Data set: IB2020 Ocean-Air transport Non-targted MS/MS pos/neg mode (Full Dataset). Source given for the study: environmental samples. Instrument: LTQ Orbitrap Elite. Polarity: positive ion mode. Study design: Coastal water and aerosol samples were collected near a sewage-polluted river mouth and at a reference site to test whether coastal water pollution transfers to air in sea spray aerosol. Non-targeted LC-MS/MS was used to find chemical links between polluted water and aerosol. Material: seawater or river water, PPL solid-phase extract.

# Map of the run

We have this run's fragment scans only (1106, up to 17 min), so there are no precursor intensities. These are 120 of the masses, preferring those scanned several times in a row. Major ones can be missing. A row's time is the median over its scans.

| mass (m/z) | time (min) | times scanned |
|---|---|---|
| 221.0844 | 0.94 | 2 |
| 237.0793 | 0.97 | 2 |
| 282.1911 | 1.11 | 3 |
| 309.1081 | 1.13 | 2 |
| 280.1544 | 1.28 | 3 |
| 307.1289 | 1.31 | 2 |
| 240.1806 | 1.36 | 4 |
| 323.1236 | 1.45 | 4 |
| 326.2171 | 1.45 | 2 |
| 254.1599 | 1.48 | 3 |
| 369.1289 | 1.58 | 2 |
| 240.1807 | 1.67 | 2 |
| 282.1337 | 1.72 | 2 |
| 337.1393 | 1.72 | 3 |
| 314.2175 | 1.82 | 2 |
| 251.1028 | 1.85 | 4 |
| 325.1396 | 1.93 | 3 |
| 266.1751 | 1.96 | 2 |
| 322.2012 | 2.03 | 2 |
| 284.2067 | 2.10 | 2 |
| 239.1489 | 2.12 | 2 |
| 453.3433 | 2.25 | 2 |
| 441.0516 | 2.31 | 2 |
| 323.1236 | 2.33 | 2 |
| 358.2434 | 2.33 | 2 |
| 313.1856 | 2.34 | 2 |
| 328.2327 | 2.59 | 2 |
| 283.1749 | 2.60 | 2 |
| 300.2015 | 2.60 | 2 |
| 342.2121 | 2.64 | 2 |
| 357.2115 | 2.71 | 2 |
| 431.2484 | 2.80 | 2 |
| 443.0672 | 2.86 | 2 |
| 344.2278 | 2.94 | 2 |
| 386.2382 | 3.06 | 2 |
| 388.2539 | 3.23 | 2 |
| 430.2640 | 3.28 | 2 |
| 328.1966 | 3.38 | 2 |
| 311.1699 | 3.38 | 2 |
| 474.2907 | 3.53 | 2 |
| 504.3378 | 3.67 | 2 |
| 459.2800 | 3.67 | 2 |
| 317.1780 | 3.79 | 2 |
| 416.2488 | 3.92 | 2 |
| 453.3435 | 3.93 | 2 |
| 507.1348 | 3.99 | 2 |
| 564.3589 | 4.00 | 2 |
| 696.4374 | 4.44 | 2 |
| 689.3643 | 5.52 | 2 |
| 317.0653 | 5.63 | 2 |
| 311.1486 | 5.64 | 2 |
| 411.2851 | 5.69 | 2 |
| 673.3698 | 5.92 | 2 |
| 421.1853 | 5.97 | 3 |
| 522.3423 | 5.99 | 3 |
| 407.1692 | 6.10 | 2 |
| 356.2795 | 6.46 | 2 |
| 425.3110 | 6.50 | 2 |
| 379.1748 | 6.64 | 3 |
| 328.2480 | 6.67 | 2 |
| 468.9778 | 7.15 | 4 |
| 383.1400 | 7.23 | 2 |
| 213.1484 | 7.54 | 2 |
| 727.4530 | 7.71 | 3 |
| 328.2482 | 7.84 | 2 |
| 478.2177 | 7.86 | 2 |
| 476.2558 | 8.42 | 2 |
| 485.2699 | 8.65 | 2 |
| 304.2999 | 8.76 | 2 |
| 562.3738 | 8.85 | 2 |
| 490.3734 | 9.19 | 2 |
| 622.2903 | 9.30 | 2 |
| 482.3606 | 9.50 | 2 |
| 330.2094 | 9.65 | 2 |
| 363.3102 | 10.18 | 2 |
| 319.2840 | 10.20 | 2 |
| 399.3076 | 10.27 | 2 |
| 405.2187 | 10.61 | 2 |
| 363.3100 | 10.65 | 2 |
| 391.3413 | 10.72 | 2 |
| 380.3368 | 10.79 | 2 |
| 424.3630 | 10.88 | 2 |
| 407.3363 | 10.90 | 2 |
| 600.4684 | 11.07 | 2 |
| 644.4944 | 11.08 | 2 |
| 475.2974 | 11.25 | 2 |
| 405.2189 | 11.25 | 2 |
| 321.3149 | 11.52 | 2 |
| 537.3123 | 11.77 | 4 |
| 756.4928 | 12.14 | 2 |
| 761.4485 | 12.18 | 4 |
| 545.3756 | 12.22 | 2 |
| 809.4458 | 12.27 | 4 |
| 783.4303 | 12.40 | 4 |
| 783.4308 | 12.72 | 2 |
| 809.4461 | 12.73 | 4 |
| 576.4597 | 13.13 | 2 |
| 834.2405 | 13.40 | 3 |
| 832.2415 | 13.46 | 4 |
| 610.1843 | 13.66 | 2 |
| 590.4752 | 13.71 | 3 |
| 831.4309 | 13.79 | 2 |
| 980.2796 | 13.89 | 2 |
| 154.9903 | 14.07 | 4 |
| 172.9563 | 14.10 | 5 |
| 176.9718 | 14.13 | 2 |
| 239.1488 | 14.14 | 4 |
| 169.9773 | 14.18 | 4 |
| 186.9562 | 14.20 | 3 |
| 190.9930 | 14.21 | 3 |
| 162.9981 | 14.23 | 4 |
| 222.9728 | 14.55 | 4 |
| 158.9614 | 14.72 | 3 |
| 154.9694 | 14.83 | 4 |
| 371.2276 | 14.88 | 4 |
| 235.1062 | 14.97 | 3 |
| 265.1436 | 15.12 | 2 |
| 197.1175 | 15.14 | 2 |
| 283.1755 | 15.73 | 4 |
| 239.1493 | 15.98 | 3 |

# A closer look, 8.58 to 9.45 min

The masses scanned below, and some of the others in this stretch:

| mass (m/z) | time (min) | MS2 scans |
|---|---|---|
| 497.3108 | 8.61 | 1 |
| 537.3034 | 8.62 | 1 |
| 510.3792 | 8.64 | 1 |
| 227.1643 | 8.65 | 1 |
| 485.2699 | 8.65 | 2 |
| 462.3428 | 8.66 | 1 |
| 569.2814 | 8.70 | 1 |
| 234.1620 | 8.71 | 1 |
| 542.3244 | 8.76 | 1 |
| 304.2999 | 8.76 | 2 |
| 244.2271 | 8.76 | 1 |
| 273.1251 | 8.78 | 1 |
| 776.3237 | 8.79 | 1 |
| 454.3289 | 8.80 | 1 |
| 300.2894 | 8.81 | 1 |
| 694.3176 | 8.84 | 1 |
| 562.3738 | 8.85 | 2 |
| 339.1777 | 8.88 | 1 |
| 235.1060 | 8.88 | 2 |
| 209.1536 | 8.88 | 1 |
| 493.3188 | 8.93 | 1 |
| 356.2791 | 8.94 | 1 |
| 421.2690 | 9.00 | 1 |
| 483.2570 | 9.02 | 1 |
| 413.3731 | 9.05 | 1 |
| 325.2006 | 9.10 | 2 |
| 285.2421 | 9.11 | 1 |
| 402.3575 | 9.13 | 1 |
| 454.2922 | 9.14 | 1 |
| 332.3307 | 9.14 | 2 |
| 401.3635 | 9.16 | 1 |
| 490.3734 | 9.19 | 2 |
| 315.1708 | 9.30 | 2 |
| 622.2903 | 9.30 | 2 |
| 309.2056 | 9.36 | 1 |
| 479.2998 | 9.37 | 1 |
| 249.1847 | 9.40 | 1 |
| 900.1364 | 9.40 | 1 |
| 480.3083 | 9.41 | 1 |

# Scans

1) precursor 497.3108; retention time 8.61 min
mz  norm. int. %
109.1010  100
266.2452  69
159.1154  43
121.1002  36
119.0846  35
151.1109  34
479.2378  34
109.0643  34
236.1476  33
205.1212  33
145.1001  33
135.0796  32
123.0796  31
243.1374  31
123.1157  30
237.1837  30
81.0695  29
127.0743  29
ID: Best ion formula, uncertain: C27H45O8+. (p = 0.65).
Annotated peaks:
243.1374 C16H19O2+
237.1837 C15H25O2+
205.1212 C13H17O2+
159.1154 C12H15+
151.1109 C10H15O+
145.1001 C11H13+
135.0796 C9H11O+
127.0743 C7H11O2+
123.1157 C9H15+
123.0796 C8H11O+
121.1002 C9H13+
119.0846 C9H11+
109.1010 C8H13+
109.0643 C7H9O+
81.0695 C6H9+

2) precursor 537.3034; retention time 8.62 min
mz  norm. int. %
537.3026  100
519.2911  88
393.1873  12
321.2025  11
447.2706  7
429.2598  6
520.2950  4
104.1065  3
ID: Likely formula C27H46O9 ([M+Na]+, ion C27H46NaO9+). (p = 0.97).
Annotated peaks:
537.3026 C27H46NaO9+ (precursor)
519.2911 C27H44NaO8+ loss of H2O
447.2706 C24H40NaO6+ loss of C3H6O3
429.2598 C24H38NaO5+
393.1873 C19H30NaO7+
321.2025 C17H30NaO4+

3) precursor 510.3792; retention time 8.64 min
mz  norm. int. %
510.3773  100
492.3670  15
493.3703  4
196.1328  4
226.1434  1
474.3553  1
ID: Composition C29H52NO6+; not identified further. (p = 0.99).
Annotated peaks:
510.3773 C29H52NO6+ (precursor)
492.3670 C29H50NO5+ loss of H2O
474.3553 C29H48NO4+ loss of 2 H2O
226.1434 C12H20NO3+
196.1328 C11H18NO2+
Chance of each structure for C29H51NO6 [M+H]+:
0.11 CCCCCCCCCCCCCCCCCC1(C)OC(=O)C(CN2C(=O)CCC2C(=O)OC)C1O
0.07 CCCCCCCC(O)CCCCCCC(C(=O)O)C(O)CCC1(O)CC(CC2=CCN=C2)CC1O
0.82 not listed

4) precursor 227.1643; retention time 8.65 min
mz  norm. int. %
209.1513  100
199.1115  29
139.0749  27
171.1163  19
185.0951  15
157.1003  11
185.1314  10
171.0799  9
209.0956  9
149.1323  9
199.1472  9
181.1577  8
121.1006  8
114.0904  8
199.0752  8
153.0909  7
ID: Best ion formula, uncertain: C13H23O3+. A better scan would help confirm this.

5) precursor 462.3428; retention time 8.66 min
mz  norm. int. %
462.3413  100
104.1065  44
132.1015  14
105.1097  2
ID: Tentatively LDGCC 14:0, CCCCCCCCCCCCCC(=O)OCC(O)COC(OCC[N+](C)(C)C)C(=O)[O-] or a related isomer (C24H47NO7, [M+H]+). (p = 0.63).
Annotated peaks:
462.3413 C24H48NO7+ (precursor)
132.1015 C6H14NO2+
104.1065 C5H14NO+

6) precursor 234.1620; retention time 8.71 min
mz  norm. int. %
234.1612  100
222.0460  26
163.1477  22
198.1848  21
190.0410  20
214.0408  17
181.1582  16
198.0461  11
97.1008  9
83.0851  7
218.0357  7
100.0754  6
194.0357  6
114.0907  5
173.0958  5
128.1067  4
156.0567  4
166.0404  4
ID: Best ion formula, uncertain: C12H25ClNO+.

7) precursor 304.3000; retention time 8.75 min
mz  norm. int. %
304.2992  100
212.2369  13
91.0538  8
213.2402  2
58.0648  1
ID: [M]+ of C21H38N: Benzododecinium, CCCCCCCCCCCC[N+](C)(C)Cc1ccccc1, or an isomer much like it. (p = 0.96). Likely class: Benzene and substituted derivatives.
Annotated peaks:
304.2992 C21H38N+ (precursor)
212.2369 C14H30N+ loss of C7H8
91.0538 C7H7+
58.0648 C3H8N+

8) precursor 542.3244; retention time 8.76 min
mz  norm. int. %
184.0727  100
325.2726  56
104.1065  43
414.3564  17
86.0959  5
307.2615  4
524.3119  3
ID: [M+H]+ of LPC 20:5, C28H48NO7P (rule-based lipid annotation). The chain is known only by its carbons and double bonds.
Annotated peaks:
325.2726 C20H37O3+
184.0727 C5H15NO4P+
104.1065 C5H14NO+
86.0959 C5H12N+

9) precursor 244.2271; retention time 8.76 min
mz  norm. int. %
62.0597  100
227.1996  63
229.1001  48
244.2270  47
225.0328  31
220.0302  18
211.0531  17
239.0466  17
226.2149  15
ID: Lipid: NAE 12:0 (C14H29NO2, [M+H]+). Branching and the place of the chain on the backbone are not determined.
Annotated peaks:
244.2270 C14H30NO2+ (precursor)
227.1996 C14H27O2+ loss of NH3
226.2149 C14H28NO+ loss of H2O
62.0597 C2H8NO+

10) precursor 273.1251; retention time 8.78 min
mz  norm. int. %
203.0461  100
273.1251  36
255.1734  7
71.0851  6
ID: Best ion formula, uncertain: C15H22KO2+. This ion alone may not settle the call. (p = 0.78).
Annotated peaks:
273.1251 C15H22KO2+ (precursor)
203.0461 C10H12KO2+ loss of C5H10
71.0851 C5H11+

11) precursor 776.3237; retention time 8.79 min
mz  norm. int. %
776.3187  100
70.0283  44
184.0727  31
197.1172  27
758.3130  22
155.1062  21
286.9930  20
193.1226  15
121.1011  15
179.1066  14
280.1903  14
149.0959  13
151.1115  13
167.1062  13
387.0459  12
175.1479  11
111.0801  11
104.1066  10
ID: Low-mass fragments fit 167.1062 C10H15O2+, 155.1062 C9H15O2+, 151.1115 C10H15O+, 121.1011 C9H13+, 111.0801 C7H11O+, 104.1066 C5H14NO+, 70.0283 C3H4NO+.

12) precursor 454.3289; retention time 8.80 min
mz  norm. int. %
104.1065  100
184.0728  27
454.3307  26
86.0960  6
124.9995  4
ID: Likely the lipid LPC O-14:0 (C22H48NO6P, [M+H]+). (p = 0.80).
Annotated peaks:
454.3307 C22H49NO6P+ (precursor)
184.0728 C5H15NO4P+
124.9995 C2H6O4P+
104.1065 C5H14NO+
86.0960 C5H12N+

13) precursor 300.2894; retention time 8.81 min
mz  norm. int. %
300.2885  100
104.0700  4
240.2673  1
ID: Composition C18H38NO2+; not identified further. A better scan would help confirm this. (p = 0.98).
Annotated peaks:
300.2885 C18H38NO2+ (precursor)
240.2673 C16H34N+ loss of C2H4O2
104.0700 C4H10NO2+
Chance of each structure:
0.10 carboxymethyl-dimethyl-tetradecylazanium, CCCCCCCCCCCCCC[N+](C)(C)CC(=O)O as [M]+
0.04 tetradecyl 4-aminobutanoate, CCCCCCCCCCCCCCOC(=O)CCCN as [M+H]+
0.86 not listed

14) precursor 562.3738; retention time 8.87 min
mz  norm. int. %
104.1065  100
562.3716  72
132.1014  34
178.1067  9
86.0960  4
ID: Tentatively LDGCC 22:6, CCC=CCC=CCC=CCC=CCC=CCC=CCCC(=O)OCC(O)COC(OCC[N+](C)(C)C)C(=O)[O-] or a related isomer (C32H51NO7, [M+H]+). (p = 0.66).
Annotated peaks:
562.3716 C32H52NO7+ (precursor)
178.1067 C7H16NO4+
132.1014 C6H14NO2+
104.1065 C5H14NO+

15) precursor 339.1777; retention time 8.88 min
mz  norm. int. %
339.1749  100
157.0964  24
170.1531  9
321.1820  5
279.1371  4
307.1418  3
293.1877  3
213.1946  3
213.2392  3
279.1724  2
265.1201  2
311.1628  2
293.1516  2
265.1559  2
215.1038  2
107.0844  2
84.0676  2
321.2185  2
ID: Composition C16H28NaO6+; not identified further. This ion alone may not settle the call.

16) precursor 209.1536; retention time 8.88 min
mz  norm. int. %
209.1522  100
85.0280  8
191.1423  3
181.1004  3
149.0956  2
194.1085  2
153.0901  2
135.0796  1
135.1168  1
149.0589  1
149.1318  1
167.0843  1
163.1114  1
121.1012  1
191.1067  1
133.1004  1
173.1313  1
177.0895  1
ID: Likely formula C13H20O2 ([M+H]+, ion C13H21O2+). (p = 0.83).
Annotated peaks:
209.1522 C13H21O2+ (precursor)
191.1423 C13H19O+ loss of H2O
173.1313 C13H17+ loss of 2 H2O
163.1114 C11H15O+ loss of C2H6O
153.0901 C9H13O2+ loss of C4H8
149.1318 C11H17+ loss of C2H4O2
149.0956 C10H13O+ loss of C3H8O
135.1168 C10H15+ loss of C3H6O2
135.0796 C9H11O+ loss of C4H10O
133.1004 C10H13+ loss of C3H8O2
121.1012 C9H13+ loss of C4H8O2
85.0280 C4H5O2+

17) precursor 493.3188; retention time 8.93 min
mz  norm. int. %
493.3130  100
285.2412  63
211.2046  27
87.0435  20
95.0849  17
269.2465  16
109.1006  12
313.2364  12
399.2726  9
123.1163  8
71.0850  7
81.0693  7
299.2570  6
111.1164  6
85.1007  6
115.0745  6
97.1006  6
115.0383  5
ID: Tentative formulas, best first: C23H43F2N4O5+, score 0.77; C25H49O7S+, score 0.19. The first would be C23H42F2N4O5 as [M+H]+. Assuming C23H43F2N4O5+: fragments: 313.2364 C18H33O4+, 299.2570 C18H35O3+, 285.2412 C17H33O3+, 269.2465 C17H33O2+, 211.2046 C14H27O+, 123.1163 C9H15+, 115.0745 C6H11O2+, 115.0383 C5H7O3+, 111.1164 C8H15+, 109.1006 C8H13+, 97.1006 C7H13+, 95.0849 C7H11+, 87.0435 C4H7O2+, 85.1007 C6H13+, 81.0693 C6H9+, 71.0850 C5H11+.

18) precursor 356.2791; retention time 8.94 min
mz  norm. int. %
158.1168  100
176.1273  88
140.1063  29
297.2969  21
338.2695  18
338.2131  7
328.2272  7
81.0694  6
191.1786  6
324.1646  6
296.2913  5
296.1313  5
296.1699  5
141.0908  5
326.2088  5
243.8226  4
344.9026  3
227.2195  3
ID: Composition C20H38NO4+; not identified further. A better scan would help confirm this. (p = 0.98).
Annotated peaks:
191.1786 C14H23+
176.1273 C8H18NO3+
158.1168 C8H16NO2+
141.0908 C8H13O2+
140.1063 C8H14NO+
81.0694 C6H9+

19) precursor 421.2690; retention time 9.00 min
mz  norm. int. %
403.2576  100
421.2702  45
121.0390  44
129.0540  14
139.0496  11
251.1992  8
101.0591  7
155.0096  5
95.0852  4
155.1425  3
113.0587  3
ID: The ion is best explained as C23H37N2O5+.
Annotated peaks:
421.2702 C23H37N2O5+ (precursor)
403.2576 C23H35N2O4+ loss of H2O
251.1992 C16H27O2+
139.0496 C6H7N2O2+
129.0540 C6H9O3+
121.0390 C6H5N2O+
101.0591 C5H9O2+

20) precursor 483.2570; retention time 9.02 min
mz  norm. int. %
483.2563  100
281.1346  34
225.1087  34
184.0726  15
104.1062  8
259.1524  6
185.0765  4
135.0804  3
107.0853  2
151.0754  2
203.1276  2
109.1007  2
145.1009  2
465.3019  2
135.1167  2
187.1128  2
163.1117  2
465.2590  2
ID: Low-mass fragments fit 145.1009 C11H13+, 109.1007 C8H13+, 107.0853 C8H11+, 104.1062 C5H14NO+.

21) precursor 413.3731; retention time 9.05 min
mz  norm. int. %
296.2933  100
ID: Best ion formula, uncertain: C24H49N2O3+. This ion alone may not settle the call. (p = 0.72).
Annotated peaks:
296.2933 C19H38NO+

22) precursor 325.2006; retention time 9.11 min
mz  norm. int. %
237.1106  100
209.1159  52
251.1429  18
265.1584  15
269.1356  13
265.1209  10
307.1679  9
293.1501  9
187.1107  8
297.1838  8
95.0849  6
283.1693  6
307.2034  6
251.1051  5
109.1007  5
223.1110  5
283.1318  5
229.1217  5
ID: Best ion formula, uncertain: C18H29O5+. A better scan would help confirm this. (p = 0.75).
Annotated peaks:
237.1106 C13H17O4+ loss of C5H12O
229.1217 C15H17O2+
223.1110 C16H15O+
209.1159 C12H17O3+
109.1007 C8H13+
95.0849 C7H11+
Chance of each structure for C18H28O5 [M+H]+:
0.09 CC(=O)OCC12C(OC(C)=O)CCC(C)(C)C1CCCC21CO1
0.05 Hymeglusin, CC(=CC(=O)O)C=C(C)CC(C)CCCCC1OC(=O)C1CO
0.86 not listed

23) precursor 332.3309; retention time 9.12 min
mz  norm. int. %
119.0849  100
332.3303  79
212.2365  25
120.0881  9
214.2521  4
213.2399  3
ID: Composition C23H42N+; not identified further. (p = 1.00). Likely class: Benzene and substituted derivatives.
Annotated peaks:
332.3303 C23H42N+ (precursor)
214.2521 C14H32N+
212.2365 C14H30N+
119.0849 C9H11+

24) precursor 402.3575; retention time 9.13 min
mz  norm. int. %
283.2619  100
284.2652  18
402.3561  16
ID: [M]+ of C23H48NO4; probably 2-hexadecanoyloxyethyl-bis(2-hydroxyethyl)-methylazanium, CCCCCCCCCCCCCCCC(=O)OCC[N+](C)(CCO)CCO or a near isomer. (p = 0.70).
Annotated peaks:
402.3561 C23H48NO4+ (precursor)
283.2619 C18H35O2+

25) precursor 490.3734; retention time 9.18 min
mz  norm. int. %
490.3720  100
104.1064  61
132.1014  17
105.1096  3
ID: [M+H]+ of C26H51NO7; probably LDGCC 16:0, CCCCCCCCCCCCCCCC(=O)OCC(O)COC(OCC[N+](C)(C)C)C(=O)[O-] or a near isomer. (p = 0.84).
Annotated peaks:
490.3720 C26H52NO7+ (precursor)
132.1014 C6H14NO2+
104.1064 C5H14NO+

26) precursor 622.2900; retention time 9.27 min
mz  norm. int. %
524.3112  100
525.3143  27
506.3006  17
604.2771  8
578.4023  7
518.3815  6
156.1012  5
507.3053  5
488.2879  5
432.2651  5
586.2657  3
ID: Mass differences fit H3PO4 to 524.3112. Low-mass fragments fit 156.1012 C8H14NO2+.

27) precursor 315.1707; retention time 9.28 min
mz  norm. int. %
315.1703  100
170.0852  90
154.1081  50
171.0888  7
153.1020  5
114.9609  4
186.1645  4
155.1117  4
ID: Low-mass fragments fit 154.1081 C6H12N5+, 153.1020 C8H13N2O+.

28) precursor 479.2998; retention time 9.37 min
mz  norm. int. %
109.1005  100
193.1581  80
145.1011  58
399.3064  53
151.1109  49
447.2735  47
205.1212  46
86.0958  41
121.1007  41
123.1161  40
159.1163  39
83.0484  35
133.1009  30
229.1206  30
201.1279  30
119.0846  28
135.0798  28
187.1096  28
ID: Low-mass fragments fit 159.1163 C12H15+, 151.1109 C10H15O+, 135.0798 C9H11O+, 133.1009 C10H13+, 123.1161 C9H15+, 121.1007 C9H13+, 119.0846 C9H11+, 109.1005 C8H13+, 86.0958 C5H12N+, 83.0484 C5H7O+.

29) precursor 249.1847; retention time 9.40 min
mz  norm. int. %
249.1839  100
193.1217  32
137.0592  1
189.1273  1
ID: Likely 3',5'-Bis(tert-butyl)-4'-hydroxyacetophenone, CC(=O)c1cc(C(C)(C)C)c(O)c(C(C)(C)C)c1 (C16H24O2, [M+H]+). (p = 0.84).
Annotated peaks:
249.1839 C16H25O2+ (precursor)
193.1217 C12H17O2+ from *c1cc(C(C)=O)cc(C(C)(C)C)c1O
137.0592 C8H9O2+
Chance of each structure for C16H24O2 [M+H]+:
0.84 3',5'-Bis(tert-butyl)-4'-hydroxyacetophenone, CC(=O)c1cc(C(C)(C)C)c(O)c(C(C)(C)C)c1
0.04 1-(3,5-dibutyl-4-hydroxyphenyl)ethanone, CCCCc1cc(C(C)=O)cc(CCCC)c1O
0.12 not listed

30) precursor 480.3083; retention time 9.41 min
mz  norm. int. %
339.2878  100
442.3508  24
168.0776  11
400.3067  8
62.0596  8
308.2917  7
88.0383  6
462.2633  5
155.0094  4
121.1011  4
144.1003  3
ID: LPE 18:1, C23H46NO7P, [M+H]+; lysophosphatidylethanolamine by its class-specific fragments.
Annotated peaks:
339.2878 C21H39O3+
168.0776 C5H15NO3P+
155.0094 C3H8O5P+
88.0383 C3H6NO2+
62.0596 C2H8NO+

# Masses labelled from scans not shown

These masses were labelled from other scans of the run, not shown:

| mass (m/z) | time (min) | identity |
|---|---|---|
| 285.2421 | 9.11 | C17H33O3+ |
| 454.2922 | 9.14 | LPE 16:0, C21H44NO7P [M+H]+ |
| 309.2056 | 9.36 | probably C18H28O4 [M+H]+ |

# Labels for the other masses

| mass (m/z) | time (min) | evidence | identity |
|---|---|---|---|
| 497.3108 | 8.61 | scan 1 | tentatively C27H45O8+ |
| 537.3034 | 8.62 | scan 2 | probably C27H46O9 [M+Na]+ |
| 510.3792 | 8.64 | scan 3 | C29H52NO6+ |
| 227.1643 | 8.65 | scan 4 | tentatively C13H23O3+ |
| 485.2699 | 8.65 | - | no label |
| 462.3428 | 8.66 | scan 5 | tentatively LDGCC 14:0 or an isomer, C24H47NO7 [M+H]+ |
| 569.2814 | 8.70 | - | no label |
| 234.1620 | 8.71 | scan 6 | tentatively C12H25ClNO+ |
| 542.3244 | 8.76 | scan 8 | LPC 20:5, C28H48NO7P [M+H]+ |
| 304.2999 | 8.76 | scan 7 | Benzododecinium or an isomer, C21H38N [M]+, usually a lab contaminant |
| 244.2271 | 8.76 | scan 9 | NAE 12:0, C14H29NO2 [M+H]+ |
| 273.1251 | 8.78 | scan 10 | tentatively C15H22KO2+ |
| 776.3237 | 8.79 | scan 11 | no label |
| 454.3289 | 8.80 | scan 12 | likely LPC O-14:0, C22H48NO6P [M+H]+ |
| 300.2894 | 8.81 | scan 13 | probably C18H38NO2+ |
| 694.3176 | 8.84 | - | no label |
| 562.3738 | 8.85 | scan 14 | tentatively LDGCC 22:6 or an isomer, C32H51NO7 [M+H]+ |
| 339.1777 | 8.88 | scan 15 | probably C16H28NaO6+ |
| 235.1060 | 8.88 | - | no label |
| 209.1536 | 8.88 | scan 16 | probably C13H20O2 [M+H]+ |
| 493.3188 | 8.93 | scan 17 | no label |
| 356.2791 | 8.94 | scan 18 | probably C20H38NO4+ |
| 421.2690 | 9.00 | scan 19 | C23H37N2O5+ |
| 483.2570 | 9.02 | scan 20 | no label |
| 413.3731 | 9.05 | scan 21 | tentatively C24H49N2O3+ |
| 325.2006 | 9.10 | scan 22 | tentatively C18H29O5+ |
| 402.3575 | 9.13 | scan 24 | likely 2-hexadecanoyloxyethyl-bis(2-hydroxyethyl)-methylazanium or an isomer, C23H48NO4 [M]+, usually a lab contaminant |
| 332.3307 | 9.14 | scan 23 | C23H42N+ |
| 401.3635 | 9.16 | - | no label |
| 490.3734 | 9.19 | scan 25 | likely LDGCC 16:0 or an isomer, C26H51NO7 [M+H]+ |
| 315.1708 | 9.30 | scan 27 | no label |
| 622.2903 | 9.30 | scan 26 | no label |
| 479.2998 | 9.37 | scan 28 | no label |
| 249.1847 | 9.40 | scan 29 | likely 3',5'-Bis(tert-butyl)-4'-hydroxyacetophenone, C16H24O2 [M+H]+, usually a lab contaminant |
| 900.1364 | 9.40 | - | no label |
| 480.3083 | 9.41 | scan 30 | LPE 18:1, C23H46NO7P [M+H]+ |